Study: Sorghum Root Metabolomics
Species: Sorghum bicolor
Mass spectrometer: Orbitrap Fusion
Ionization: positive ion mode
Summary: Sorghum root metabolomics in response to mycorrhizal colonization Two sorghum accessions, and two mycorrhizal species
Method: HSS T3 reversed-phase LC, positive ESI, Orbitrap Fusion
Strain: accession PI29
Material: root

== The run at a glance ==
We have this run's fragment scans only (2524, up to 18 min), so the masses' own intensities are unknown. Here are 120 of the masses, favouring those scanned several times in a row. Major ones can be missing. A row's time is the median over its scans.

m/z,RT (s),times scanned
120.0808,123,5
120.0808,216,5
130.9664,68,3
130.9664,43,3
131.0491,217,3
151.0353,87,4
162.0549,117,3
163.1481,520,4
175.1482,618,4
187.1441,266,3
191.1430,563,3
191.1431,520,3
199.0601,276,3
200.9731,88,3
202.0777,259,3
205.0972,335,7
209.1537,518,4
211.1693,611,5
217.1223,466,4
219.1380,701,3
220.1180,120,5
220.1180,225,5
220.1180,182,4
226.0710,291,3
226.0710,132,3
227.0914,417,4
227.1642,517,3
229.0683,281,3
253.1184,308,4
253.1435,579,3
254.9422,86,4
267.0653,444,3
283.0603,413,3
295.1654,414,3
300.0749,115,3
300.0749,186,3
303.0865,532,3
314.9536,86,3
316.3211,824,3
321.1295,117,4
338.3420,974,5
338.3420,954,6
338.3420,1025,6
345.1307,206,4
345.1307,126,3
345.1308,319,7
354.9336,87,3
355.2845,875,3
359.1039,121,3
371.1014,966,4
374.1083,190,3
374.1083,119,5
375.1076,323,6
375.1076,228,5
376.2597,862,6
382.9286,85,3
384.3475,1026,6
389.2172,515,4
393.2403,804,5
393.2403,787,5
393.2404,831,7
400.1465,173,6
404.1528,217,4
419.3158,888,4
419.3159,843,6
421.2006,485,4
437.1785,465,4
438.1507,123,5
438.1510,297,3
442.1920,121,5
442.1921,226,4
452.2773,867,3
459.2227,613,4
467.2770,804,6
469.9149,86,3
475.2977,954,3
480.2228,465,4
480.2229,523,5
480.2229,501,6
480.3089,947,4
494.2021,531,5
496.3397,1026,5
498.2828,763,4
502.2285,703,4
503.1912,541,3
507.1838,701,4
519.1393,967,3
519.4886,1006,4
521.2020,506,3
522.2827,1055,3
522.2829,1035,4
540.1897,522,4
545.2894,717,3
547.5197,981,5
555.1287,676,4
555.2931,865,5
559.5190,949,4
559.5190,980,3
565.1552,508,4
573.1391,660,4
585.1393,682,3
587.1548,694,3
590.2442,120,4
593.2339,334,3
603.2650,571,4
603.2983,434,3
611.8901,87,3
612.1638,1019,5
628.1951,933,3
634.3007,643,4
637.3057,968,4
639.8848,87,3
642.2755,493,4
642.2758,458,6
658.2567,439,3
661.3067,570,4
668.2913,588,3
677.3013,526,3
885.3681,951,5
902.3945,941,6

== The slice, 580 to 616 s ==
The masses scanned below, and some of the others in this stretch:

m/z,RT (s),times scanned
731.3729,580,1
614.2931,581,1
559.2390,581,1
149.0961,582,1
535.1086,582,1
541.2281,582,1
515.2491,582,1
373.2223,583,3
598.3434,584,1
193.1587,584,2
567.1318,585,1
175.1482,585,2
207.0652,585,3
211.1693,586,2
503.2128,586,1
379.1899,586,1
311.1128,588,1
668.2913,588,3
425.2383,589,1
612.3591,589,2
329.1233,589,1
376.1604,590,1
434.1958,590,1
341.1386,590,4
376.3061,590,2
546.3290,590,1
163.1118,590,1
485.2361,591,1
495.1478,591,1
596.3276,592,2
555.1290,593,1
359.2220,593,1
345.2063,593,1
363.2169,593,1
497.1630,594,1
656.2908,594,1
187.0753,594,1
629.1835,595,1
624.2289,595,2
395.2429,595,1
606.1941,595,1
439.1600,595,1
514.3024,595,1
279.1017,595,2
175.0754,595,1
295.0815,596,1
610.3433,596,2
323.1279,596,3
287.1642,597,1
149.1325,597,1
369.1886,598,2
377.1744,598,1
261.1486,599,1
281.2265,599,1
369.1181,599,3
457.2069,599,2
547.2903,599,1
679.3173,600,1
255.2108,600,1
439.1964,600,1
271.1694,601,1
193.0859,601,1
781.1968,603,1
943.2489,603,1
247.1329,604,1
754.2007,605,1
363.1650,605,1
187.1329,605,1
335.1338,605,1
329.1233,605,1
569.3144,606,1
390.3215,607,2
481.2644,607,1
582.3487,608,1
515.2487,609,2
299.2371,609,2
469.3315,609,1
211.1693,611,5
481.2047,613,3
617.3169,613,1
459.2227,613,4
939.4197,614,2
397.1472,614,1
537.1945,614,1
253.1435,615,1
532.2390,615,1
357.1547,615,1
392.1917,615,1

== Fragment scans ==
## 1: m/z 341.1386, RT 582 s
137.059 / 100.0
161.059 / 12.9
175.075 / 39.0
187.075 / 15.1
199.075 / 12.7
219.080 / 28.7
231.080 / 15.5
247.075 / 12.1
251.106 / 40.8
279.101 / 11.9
Ion formula C20H21O5+; adduct and structure open.
Assigned peaks: 137.059 C8H9O2+ | 161.059 C10H9O2+ | 175.075 C11H11O2+ | 187.075 C12H11O2+ | 199.075 C13H11O2+ | 219.080 C16H11O+ | 231.080 C17H11O+ | 247.075 C17H11O2+ | 251.106 C17H15O2+ | 279.101 C18H15O3+

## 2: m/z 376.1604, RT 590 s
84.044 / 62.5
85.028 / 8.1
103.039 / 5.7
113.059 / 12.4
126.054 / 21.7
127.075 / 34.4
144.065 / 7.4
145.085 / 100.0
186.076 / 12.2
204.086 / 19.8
Tentative composition C16H26NO9+.
Assigned peaks: 84.044 C4H6NO+ | 85.028 C4H5O2+ | 103.039 C4H7O3+ | 113.059 C6H9O2+ | 126.054 C6H8NO2+ | 127.075 C7H11O2+ | 144.065 C6H10NO3+ | 145.085 C7H13O3+ | 186.076 C8H12NO4+ | 204.086 C8H14NO5+

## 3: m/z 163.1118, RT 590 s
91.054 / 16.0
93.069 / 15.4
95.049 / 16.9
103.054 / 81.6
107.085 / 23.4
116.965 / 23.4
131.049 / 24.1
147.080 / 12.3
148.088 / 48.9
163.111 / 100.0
Ion formula C11H15O+; adduct and structure open.
Assigned peaks: 91.054 C7H7+ | 93.069 C7H9+ | 95.049 C6H7O+ | 103.054 C8H7+ | 107.085 C8H11+ | 147.080 C10H11O+ | 148.088 C10H12O+• | 163.111 C11H15O+ (precursor)

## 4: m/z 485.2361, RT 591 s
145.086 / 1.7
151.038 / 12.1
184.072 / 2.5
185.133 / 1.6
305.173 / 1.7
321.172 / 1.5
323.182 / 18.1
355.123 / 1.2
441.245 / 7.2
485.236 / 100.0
C22H38NaO10+; most likely C22H38O10 as [M+Na]+. No structure assigned.
Assigned peaks: 145.086 C7H13O3+ | 151.038 C8H7O3+ | 323.182 C16H28NaO5+ | 441.245 C21H38NaO8+ | 485.236 C22H38NaO10+ (precursor)

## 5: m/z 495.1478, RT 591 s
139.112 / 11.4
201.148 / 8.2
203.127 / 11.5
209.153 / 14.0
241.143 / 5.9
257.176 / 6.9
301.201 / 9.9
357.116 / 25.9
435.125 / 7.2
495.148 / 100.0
C21H28NaO12+; most likely C21H28O12 as [M+Na]+. No structure assigned. This ion alone may not settle the call.
Assigned peaks: 139.112 C9H15O+ | 201.148 C11H21O3+ | 203.127 C10H19O4+ | 209.153 C13H21O2+ | 241.143 C13H21O4+ | 357.116 C16H21O9+ | 435.125 C19H24NaO10+ | 495.148 C21H28NaO12+ (precursor)

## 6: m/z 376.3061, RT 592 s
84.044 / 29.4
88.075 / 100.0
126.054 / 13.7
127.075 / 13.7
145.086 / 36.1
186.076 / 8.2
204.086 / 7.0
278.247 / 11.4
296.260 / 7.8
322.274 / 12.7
Tentative composition C20H42NO5+.
Assigned peaks: 84.044 C4H6NO+ | 88.075 C4H10NO+ | 126.054 C6H8NO2+ | 127.075 C7H11O2+ | 145.086 C7H13O3+ | 278.247 C18H32NO+ | 322.274 C20H36NO2+
Structure candidates for C20H41NO5 [M+H]+, most likely first: 13% 2-[2-[2-(2-aminoethoxy)ethoxy]ethoxy]ethyl dodecanoate, CCCCCCCCCCCC(=O)OCCOCCOCCOCCN | 87% other

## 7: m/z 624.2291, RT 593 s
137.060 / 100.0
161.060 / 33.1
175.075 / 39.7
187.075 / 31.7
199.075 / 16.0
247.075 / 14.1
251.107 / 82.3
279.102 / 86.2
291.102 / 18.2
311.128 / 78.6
C29H38NO14+; most likely C29H34O14 as [M+NH4]+. No structure assigned. Class: 2-arylbenzofuran flavonoids.
Assigned peaks: 137.060 C8H9O2+ | 161.060 C10H9O2+ | 175.075 C11H11O2+ | 187.075 C12H11O2+ | 199.075 C13H11O2+ | 247.075 C17H11O2+ | 251.107 C17H15O2+
Structure candidates for C29H34O14 [M+NH4]+, most likely first: 10% COc1cc(C2Oc3c(OC)cc(C=CCOC4OC(COC(=O)CC(=O)O)C(O)C(O)C4O)cc3C2CO)ccc1O (in silico) | 90% other

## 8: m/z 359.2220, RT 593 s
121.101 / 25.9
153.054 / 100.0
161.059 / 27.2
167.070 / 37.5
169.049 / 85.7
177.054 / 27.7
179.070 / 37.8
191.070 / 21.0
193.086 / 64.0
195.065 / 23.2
Ion formula C22H31O4+; adduct and structure open.
Assigned peaks: 121.101 C9H13+ | 153.054 C8H9O3+ | 161.059 C10H9O2+ | 167.070 C9H11O3+ | 169.049 C8H9O4+ | 177.054 C10H9O3+ | 179.070 C10H11O3+ | 191.070 C11H11O3+ | 193.086 C11H13O3+ | 195.065 C10H11O4+

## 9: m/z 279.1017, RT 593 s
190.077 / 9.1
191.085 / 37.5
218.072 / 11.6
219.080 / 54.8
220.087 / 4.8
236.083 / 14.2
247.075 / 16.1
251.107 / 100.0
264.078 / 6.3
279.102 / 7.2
Ion formula C18H15O3+; adduct and structure open.
Assigned peaks: 191.085 C15H11+ | 218.072 C16H10O+• | 219.080 C16H11O+ | 236.083 C16H12O2+• | 247.075 C17H11O2+ | 251.107 C17H15O2+ | 279.102 C18H15O3+ (precursor)

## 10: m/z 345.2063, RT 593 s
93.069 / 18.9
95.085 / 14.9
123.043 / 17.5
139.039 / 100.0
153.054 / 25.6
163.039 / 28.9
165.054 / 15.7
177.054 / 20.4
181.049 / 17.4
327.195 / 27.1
Ion formula C21H29O4+; adduct and structure open.
Assigned peaks: 93.069 C7H9+ | 95.085 C7H11+ | 123.043 C7H7O2+ | 139.039 C7H7O3+ | 153.054 C8H9O3+ | 163.039 C9H7O3+ | 165.054 C9H9O3+ | 177.054 C10H9O3+ | 181.049 C9H9O4+ | 327.195 C21H27O3+

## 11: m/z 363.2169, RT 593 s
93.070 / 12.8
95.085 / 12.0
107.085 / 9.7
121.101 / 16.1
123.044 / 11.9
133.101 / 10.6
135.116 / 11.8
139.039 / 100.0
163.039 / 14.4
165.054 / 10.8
Ion formula C21H31O5+; adduct and structure open.
Assigned peaks: 93.070 C7H9+ | 95.085 C7H11+ | 107.085 C8H11+ | 121.101 C9H13+ | 123.044 C7H7O2+ | 133.101 C10H13+ | 135.116 C10H15+ | 139.039 C7H7O3+ | 163.039 C9H7O3+ | 165.054 C9H9O3+

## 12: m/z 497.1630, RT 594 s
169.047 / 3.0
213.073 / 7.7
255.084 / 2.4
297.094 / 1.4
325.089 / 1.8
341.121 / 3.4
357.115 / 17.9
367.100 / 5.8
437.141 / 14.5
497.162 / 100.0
C21H30NaO12+; most likely C21H30O12 as [M+Na]+. No structure assigned.
Assigned peaks: 169.047 C6H10NaO4+ | 213.073 C8H14NaO5+ | 255.084 C10H16NaO6+ | 297.094 C12H18NaO7+ | 325.089 C13H18NaO8+ | 357.115 C14H22NaO9+ | 367.100 C15H20NaO9+ | 437.141 C19H26NaO10+ | 497.162 C21H30NaO12+ (precursor)

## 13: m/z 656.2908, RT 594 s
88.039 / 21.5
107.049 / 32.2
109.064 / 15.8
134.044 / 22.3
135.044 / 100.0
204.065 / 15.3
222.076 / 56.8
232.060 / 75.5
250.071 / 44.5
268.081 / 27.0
Tentative composition C31H46NO14+.
Assigned peaks: 88.039 C3H6NO2+ | 107.049 C7H7O+ | 109.064 C7H9O+ | 134.044 C4H8NO4+ | 135.044 C8H7O2+ | 204.065 C11H10NO3+ | 222.076 C11H12NO4+ | 232.060 C12H10NO4+ | 250.071 C12H12NO5+ | 268.081 C12H14NO6+

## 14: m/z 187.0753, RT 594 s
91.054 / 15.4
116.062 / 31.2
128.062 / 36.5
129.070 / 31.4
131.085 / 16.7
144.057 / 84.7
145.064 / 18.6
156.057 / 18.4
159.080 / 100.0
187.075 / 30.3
Ion formula C12H11O2+; adduct and structure open.
Assigned peaks: 91.054 C7H7+ | 116.062 C9H8+• | 128.062 C10H8+• | 129.070 C10H9+ | 131.085 C10H11+ | 144.057 C10H8O+• | 145.064 C10H9O+ | 156.057 C11H8O+• | 159.080 C11H11O+ | 187.075 C12H11O2+ (precursor)

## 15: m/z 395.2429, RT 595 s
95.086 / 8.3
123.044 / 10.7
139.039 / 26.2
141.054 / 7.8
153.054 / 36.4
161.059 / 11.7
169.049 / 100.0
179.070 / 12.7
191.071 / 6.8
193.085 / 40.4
Ion formula C22H35O6+; adduct and structure open.
Assigned peaks: 95.086 C7H11+ | 123.044 C7H7O2+ | 139.039 C7H7O3+ | 141.054 C7H9O3+ | 153.054 C8H9O3+ | 161.059 C10H9O2+ | 169.049 C8H9O4+ | 179.070 C10H11O3+ | 193.085 C11H13O3+

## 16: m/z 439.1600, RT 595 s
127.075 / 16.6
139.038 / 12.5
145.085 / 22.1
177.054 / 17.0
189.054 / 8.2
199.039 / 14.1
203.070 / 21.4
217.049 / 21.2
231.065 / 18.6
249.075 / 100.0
C21H27O10+; most likely C21H26O10 as [M+H]+. No structure assigned.
Assigned peaks: 127.075 C7H11O2+ | 139.038 C7H7O3+ | 145.085 C7H13O3+ | 177.054 C10H9O3+ | 189.054 C11H9O3+ | 199.039 C12H7O3+ | 203.070 C12H11O3+ | 217.049 C12H9O4+ | 231.065 C13H11O4+ | 249.075 C13H13O5+

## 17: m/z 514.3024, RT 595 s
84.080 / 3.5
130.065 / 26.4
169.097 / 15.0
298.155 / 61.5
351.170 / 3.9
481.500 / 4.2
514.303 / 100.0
C27H40N5O5+; most likely C27H39N5O5 as [M+H]+. No structure assigned.
Assigned peaks: 84.080 C5H10N+ | 130.065 C9H8N+ | 169.097 C8H13N2O2+ | 298.155 C19H22O3+• | 351.170 C21H23N2O3+ | 514.303 C27H40N5O5+ (precursor)
Structure candidates for C27H39N5O5 [M+H]+, most likely first: 46% CCCNC(=O)C(Cc1c[nH]c2ccccc12)NC(=O)C1CCN(C(=O)CNC(=O)OC(C)(C)C)CC1 | 54% other

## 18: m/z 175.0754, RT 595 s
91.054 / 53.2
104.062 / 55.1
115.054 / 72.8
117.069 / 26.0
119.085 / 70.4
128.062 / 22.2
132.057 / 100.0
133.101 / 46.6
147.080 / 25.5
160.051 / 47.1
Ion formula C11H11O2+; adduct and structure open.
Assigned peaks: 91.054 C7H7+ | 104.062 C8H8+• | 115.054 C9H7+ | 117.069 C9H9+ | 119.085 C9H11+ | 128.062 C10H8+• | 132.057 C9H8O+• | 147.080 C10H11O+ | 160.051 C10H8O2+•

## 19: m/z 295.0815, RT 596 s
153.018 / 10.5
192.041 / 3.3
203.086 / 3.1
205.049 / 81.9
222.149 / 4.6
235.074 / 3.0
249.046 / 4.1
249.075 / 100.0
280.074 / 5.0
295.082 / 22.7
C14H15O7+; most likely C14H14O7 as [M+H]+. No structure assigned. Class: Benzopyrans.
Assigned peaks: 153.018 C7H5O4+ | 205.049 C11H9O4+ | 249.075 C13H13O5+ | 295.082 C14H15O7+ (precursor)
Structure candidates for C14H14O7 [M+H]+, most likely first: 15% O=C(O)C(O)CCCc1cc(=O)c2c(O)cc(O)cc2o1 (in silico) | 85% other

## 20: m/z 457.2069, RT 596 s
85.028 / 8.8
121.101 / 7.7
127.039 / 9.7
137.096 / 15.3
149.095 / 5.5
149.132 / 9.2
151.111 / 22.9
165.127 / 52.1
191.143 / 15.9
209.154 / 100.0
Ion formula C22H33O10+; adduct and structure open.
Assigned peaks: 85.028 C4H5O2+ | 121.101 C9H13+ | 127.039 C6H7O3+ | 137.096 C9H13O+ | 149.095 C10H13O+ | 149.132 C11H17+ | 151.111 C10H15O+ | 165.127 C11H17O+ | 191.143 C13H19O+ | 209.154 C13H21O2+

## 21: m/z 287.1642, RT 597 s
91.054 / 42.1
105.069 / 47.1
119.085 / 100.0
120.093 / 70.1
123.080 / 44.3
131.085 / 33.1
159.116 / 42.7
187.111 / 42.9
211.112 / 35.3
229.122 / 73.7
Ion formula C18H23O3+; adduct and structure open.
Assigned peaks: 91.054 C7H7+ | 105.069 C8H9+ | 119.085 C9H11+ | 120.093 C9H12+• | 123.080 C8H11O+ | 131.085 C10H11+ | 159.116 C12H15+ | 187.111 C13H15O+ | 211.112 C15H15O+ | 229.122 C15H17O2+

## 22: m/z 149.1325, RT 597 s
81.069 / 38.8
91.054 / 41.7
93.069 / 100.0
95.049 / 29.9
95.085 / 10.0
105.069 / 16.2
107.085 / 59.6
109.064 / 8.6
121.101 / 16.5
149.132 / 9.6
Ion formula C11H17+; adduct and structure open.
Assigned peaks: 81.069 C6H9+ | 91.054 C7H7+ | 93.069 C7H9+ | 95.085 C7H11+ | 105.069 C8H9+ | 107.085 C8H11+ | 121.101 C9H13+ | 149.132 C11H17+ (precursor)

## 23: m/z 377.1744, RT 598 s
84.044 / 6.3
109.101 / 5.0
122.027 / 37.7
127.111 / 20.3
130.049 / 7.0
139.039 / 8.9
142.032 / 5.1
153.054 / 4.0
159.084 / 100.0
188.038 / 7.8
C16H29N2O6S+; most likely C16H28N2O6S as [M+H]+. No structure assigned.
Assigned peaks: 84.044 C4H6NO+ | 109.101 C8H13+ | 122.027 C3H8NO2S+ | 127.111 C8H15O+ | 130.049 C5H8NO3+ | 139.039 C7H7O3+ | 142.032 C6H8NOS+ | 159.084 C8H15OS+ | 188.038 C7H10NO3S+

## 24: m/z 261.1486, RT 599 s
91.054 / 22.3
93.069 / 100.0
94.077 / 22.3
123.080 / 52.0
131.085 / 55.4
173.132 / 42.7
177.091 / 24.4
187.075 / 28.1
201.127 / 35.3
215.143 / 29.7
Ion formula C16H21O3+; adduct and structure open.
Assigned peaks: 91.054 C7H7+ | 93.069 C7H9+ | 123.080 C8H11O+ | 131.085 C10H11+ | 173.132 C13H17+ | 177.091 C11H13O2+ | 187.075 C12H11O2+ | 201.127 C14H17O+ | 215.143 C15H19O+

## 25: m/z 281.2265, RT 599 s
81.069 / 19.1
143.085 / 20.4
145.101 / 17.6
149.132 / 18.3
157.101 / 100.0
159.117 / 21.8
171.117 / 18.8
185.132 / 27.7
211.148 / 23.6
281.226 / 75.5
Ion formula C21H29+; adduct and structure open.
Assigned peaks: 81.069 C6H9+ | 143.085 C11H11+ | 145.101 C11H13+ | 149.132 C11H17+ | 157.101 C12H13+ | 159.117 C12H15+ | 171.117 C13H15+ | 185.132 C14H17+ | 211.148 C16H19+ | 281.226 C21H29+ (precursor)

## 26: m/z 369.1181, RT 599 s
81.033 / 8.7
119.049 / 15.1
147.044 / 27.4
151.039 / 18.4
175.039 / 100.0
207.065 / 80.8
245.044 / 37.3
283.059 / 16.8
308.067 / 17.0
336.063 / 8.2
Ion formula C17H21O9+; adduct and structure open.
Assigned peaks: 81.033 C5H5O+ | 119.049 C8H7O+ | 147.044 C9H7O2+ | 151.039 C8H7O3+ | 175.039 C10H7O3+ | 207.065 C11H11O4+ | 283.059 C16H11O5+

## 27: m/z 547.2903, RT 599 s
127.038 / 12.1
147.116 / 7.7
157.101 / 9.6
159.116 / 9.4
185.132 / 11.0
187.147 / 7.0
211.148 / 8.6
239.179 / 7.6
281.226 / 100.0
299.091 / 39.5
Tentative composition C30H43O9+.
Assigned peaks: 127.038 C6H7O3+ | 147.116 C11H15+ | 157.101 C12H13+ | 159.116 C12H15+ | 185.132 C14H17+ | 187.147 C14H19+ | 211.148 C16H19+ | 239.179 C18H23+ | 281.226 C21H29+ | 299.091 C17H15O5+

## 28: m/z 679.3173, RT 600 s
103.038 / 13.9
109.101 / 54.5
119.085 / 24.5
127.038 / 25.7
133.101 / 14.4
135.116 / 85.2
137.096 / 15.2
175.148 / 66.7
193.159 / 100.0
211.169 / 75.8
C31H51O16+; most likely C31H50O16 as [M+H]+. No structure assigned.
Assigned peaks: 103.038 C4H7O3+ | 109.101 C8H13+ | 119.085 C9H11+ | 127.038 C6H7O3+ | 133.101 C10H13+ | 135.116 C10H15+ | 137.096 C9H13O+ | 175.148 C13H19+ | 193.159 C13H21O+ | 211.169 C13H23O2+

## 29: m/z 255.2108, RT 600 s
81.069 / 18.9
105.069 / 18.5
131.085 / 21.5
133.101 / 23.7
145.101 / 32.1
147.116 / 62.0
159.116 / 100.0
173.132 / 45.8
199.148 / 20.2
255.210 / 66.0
Ion formula C19H27+; adduct and structure open. Class: Steroids and steroid derivatives.
Assigned peaks: 81.069 C6H9+ | 105.069 C8H9+ | 131.085 C10H11+ | 133.101 C10H13+ | 145.101 C11H13+ | 147.116 C11H15+ | 159.116 C12H15+ | 173.132 C13H17+ | 199.148 C15H19+ | 255.210 C19H27+ (precursor)

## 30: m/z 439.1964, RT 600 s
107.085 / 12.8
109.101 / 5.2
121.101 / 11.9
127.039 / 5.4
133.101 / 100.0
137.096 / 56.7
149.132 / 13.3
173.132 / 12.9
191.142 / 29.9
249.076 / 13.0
Ion formula C22H31O9+; adduct and structure open.
Assigned peaks: 107.085 C8H11+ | 109.101 C8H13+ | 121.101 C9H13+ | 127.039 C6H7O3+ | 133.101 C10H13+ | 137.096 C9H13O+ | 149.132 C11H17+ | 173.132 C13H17+ | 191.142 C13H19O+

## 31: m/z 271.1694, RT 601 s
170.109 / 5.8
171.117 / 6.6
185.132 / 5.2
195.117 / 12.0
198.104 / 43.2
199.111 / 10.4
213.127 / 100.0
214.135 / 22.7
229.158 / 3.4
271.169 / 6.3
Ion formula C18H23O2+; adduct and structure open.
Assigned peaks: 171.117 C13H15+ | 185.132 C14H17+ | 195.117 C15H15+ | 198.104 C14H14O+• | 199.111 C14H15O+ | 213.127 C15H17O+ | 214.135 C15H18O+• | 271.169 C18H23O2+ (precursor)

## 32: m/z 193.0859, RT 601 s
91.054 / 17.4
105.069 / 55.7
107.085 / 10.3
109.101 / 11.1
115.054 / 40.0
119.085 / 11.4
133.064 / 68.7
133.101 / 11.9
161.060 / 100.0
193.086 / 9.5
Ion formula C11H13O3+; adduct and structure open.
Assigned peaks: 91.054 C7H7+ | 105.069 C8H9+ | 107.085 C8H11+ | 109.101 C8H13+ | 115.054 C9H7+ | 119.085 C9H11+ | 133.064 C9H9O+ | 161.060 C10H9O2+ | 193.086 C11H13O3+ (precursor)

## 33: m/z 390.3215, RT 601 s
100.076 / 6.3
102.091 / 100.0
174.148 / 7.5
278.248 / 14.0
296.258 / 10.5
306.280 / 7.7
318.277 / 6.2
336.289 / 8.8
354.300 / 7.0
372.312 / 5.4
C21H44NO5+; most likely C21H43NO5 as [M+H]+. No structure assigned.
Assigned peaks: 100.076 C5H10NO+ | 102.091 C5H12NO+ | 174.148 C9H20NO2+ | 296.258 C18H34NO2+ | 318.277 C21H36NO+ | 336.289 C21H38NO2+ | 354.300 C21H40NO3+

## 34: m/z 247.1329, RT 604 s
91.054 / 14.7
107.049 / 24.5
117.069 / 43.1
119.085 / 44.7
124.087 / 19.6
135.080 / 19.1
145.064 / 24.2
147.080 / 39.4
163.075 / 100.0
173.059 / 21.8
Ion formula C15H19O3+; adduct and structure open.
Assigned peaks: 91.054 C7H7+ | 107.049 C7H7O+ | 117.069 C9H9+ | 119.085 C9H11+ | 135.080 C9H11O+ | 145.064 C10H9O+ | 147.080 C10H11O+ | 163.075 C10H11O2+ | 173.059 C11H9O2+

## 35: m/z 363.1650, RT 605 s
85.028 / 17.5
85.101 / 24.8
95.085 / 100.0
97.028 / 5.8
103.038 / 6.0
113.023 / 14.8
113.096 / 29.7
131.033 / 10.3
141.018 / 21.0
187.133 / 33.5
Ion formula C16H27O9+; adduct and structure open.
Assigned peaks: 85.028 C4H5O2+ | 85.101 C6H13+ | 95.085 C7H11+ | 97.028 C5H5O2+ | 103.038 C4H7O3+ | 113.023 C5H5O3+ | 113.096 C7H13O+ | 131.033 C5H7O4+ | 141.018 C6H5O4+ | 187.133 C10H19O3+

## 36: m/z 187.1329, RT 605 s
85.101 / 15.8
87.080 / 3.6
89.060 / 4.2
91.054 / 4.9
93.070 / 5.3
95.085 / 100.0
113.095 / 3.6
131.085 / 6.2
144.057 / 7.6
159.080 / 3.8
Ion formula C10H19O3+; adduct and structure open.
Assigned peaks: 85.101 C6H13+ | 89.060 C4H9O2+ | 91.054 C7H7+ | 93.070 C7H9+ | 95.085 C7H11+

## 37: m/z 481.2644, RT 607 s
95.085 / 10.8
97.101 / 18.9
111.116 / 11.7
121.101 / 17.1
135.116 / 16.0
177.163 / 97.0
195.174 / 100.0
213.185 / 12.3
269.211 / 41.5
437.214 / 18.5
C22H41O11+; most likely C22H40O11 as [M+H]+. No structure assigned.
Assigned peaks: 95.085 C7H11+ | 97.101 C7H13+ | 111.116 C8H15+ | 121.101 C9H13+ | 135.116 C10H15+ | 177.163 C13H21+ | 195.174 C13H23O+ | 213.185 C13H25O2+ | 269.211 C16H29O3+

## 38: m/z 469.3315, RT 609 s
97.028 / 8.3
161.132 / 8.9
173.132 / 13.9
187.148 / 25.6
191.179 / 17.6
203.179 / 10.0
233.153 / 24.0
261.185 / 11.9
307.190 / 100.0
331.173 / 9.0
Ion formula C30H45O4+; adduct and structure open.
Assigned peaks: 97.028 C5H5O2+ | 161.132 C12H17+ | 173.132 C13H17+ | 187.148 C14H19+ | 191.179 C14H23+ | 203.179 C15H23+ | 233.153 C15H21O2+ | 261.185 C17H25O2+ | 307.190 C18H27O4+
Structure candidates, most likely first: 6% CC1(C(=O)O)CCC2(C(=O)O)CCC3(C)C(=CCC4C5(C)CCC(O)C(C)(C)C5CCC43C)C2C1 as [M+H-H2O]+ | 4% Glabrolide, CC12CC(OC1=O)C1(C)CCC3(C)C(=CC(=O)C4C5(C)CCC(O)C(C)(C)C5CCC43C)C1C2 as [M+H]+ | 90% other

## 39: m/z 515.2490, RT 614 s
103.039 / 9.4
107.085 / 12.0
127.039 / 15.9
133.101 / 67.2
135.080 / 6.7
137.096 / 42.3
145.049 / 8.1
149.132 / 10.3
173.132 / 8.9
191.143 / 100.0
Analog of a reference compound (CC1=C(C=CC(C)OC2OC(CO)C(O)C(O)C2OC2OCC(O)(CO)C2O)C(C)(C)CC(=O)C1); mass difference +12.0000, +C. Likely C25H38O11, observed as [M+H]+. The scaffold is a hypothesis.
Assigned peaks: 107.085 C8H11+ | 133.101 C10H13+ | 135.080 C9H11O+ | 137.096 C9H13O+ | 145.049 C6H9O4+ | 149.132 C11H17+ | 173.132 C13H17+ | 191.143 C13H19O+

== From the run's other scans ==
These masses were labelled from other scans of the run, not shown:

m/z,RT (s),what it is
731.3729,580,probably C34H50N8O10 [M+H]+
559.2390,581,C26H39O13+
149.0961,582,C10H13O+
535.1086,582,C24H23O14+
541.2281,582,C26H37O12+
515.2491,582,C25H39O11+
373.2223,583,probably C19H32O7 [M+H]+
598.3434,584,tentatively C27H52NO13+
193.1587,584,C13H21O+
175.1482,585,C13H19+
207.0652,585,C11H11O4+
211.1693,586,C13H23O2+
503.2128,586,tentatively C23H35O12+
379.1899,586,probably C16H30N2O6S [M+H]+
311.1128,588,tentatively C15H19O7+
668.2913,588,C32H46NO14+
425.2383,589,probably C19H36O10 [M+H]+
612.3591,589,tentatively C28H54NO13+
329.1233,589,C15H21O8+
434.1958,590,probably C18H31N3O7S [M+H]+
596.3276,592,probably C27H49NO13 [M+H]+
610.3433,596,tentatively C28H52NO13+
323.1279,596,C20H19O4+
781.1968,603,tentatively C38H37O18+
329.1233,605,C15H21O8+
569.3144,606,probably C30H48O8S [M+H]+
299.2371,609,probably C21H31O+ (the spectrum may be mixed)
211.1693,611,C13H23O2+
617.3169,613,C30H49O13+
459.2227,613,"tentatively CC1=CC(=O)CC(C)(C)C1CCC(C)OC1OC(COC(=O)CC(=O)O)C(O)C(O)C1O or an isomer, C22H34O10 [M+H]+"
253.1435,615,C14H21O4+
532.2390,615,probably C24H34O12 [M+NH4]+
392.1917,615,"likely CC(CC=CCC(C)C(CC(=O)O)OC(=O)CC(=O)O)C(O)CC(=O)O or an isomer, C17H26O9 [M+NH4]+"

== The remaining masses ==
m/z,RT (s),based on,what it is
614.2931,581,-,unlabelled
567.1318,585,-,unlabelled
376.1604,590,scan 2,tentatively C16H26NO9+
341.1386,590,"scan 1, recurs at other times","C20H21O5+ (perhaps background, or a peak's tail)"
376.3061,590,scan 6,tentatively C20H42NO5+
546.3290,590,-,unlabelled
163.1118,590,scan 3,C11H15O+
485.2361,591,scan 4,probably C22H38O10 [M+Na]+
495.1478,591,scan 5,probably C21H28O12 [M+Na]+
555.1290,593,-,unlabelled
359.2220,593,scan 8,C22H31O4+
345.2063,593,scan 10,C21H29O4+
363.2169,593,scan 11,C21H31O5+
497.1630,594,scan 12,probably C21H30O12 [M+Na]+
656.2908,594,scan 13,tentatively C31H46NO14+
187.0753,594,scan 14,C12H11O2+
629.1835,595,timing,probably [M+Na]+ of the molecule that gives 624.2289 (C29H34O14)
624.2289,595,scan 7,probably C29H34O14 [M+NH4]+
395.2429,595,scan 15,C22H35O6+
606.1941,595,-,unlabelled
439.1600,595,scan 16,probably C21H26O10 [M+H]+
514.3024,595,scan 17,probably C27H39N5O5 [M+H]+
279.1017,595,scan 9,C18H15O3+
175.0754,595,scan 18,C11H11O2+
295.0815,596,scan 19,probably C14H14O7 [M+H]+
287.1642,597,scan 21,C18H23O3+
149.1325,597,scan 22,C11H17+
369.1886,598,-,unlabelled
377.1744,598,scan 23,probably C16H28N2O6S [M+H]+
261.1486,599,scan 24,C16H21O3+
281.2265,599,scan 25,C21H29+
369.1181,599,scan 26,C17H21O9+
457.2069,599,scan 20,C22H33O10+
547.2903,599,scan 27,tentatively C30H43O9+
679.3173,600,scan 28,probably C31H50O16 [M+H]+
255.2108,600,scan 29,C19H27+
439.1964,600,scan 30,C22H31O9+
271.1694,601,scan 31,C18H23O2+
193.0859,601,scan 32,C11H13O3+
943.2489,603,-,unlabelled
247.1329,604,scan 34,C15H19O3+
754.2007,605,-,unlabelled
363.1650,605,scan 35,C16H27O9+
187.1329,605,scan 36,C10H19O3+
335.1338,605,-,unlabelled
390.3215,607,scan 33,probably C21H43NO5 [M+H]+
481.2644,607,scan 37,probably C22H40O11 [M+H]+
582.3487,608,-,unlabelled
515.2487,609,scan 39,probably C25H38O11 [M+H]+
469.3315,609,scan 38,C30H45O4+
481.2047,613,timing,probably [M+Na]+ of the molecule that gives 459.2227 (C22H34O10)
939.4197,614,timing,probably [2M+Na]+ of the molecule that gives 459.2227 (C22H34O10)
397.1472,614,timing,probably [M+Na]+ of the molecule that gives 392.1917 (C17H26O9)
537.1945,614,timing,probably [M+Na]+ of the molecule that gives 532.2390 (C24H34O12)
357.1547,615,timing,probably [M+H-H2O]+ of the molecule that gives 392.1917 (C17H26O9)

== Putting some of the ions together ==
- At 595 s, 2 masses probably come from one molecule, C29H34O14: 624.2289 [M+NH4]+ and 629.1835 [M+Na]+.
- At 613 s, 3 masses probably come from one molecule, tentatively CC1=CC(=O)CC(C)(C)C1CCC(C)OC1OC(COC(=O)CC(=O)O)C(O)C(O)C1O or an isomer (C22H34O10): 459.2227 [M+H]+, 481.2047 [M+Na]+ and 939.4197 [2M+Na]+.
- At 615 s, 2 masses probably come from one molecule, C24H34O12: 532.2390 [M+NH4]+ and 537.1945 [M+Na]+.
- At 615 s, 3 masses probably come from one molecule, likely CC(CC=CCC(C)C(CC(=O)O)OC(=O)CC(=O)O)C(O)CC(=O)O or an isomer (C17H26O9): 392.1917 [M+NH4]+, 397.1472 [M+Na]+ and 357.1547 [M+H-H2O]+.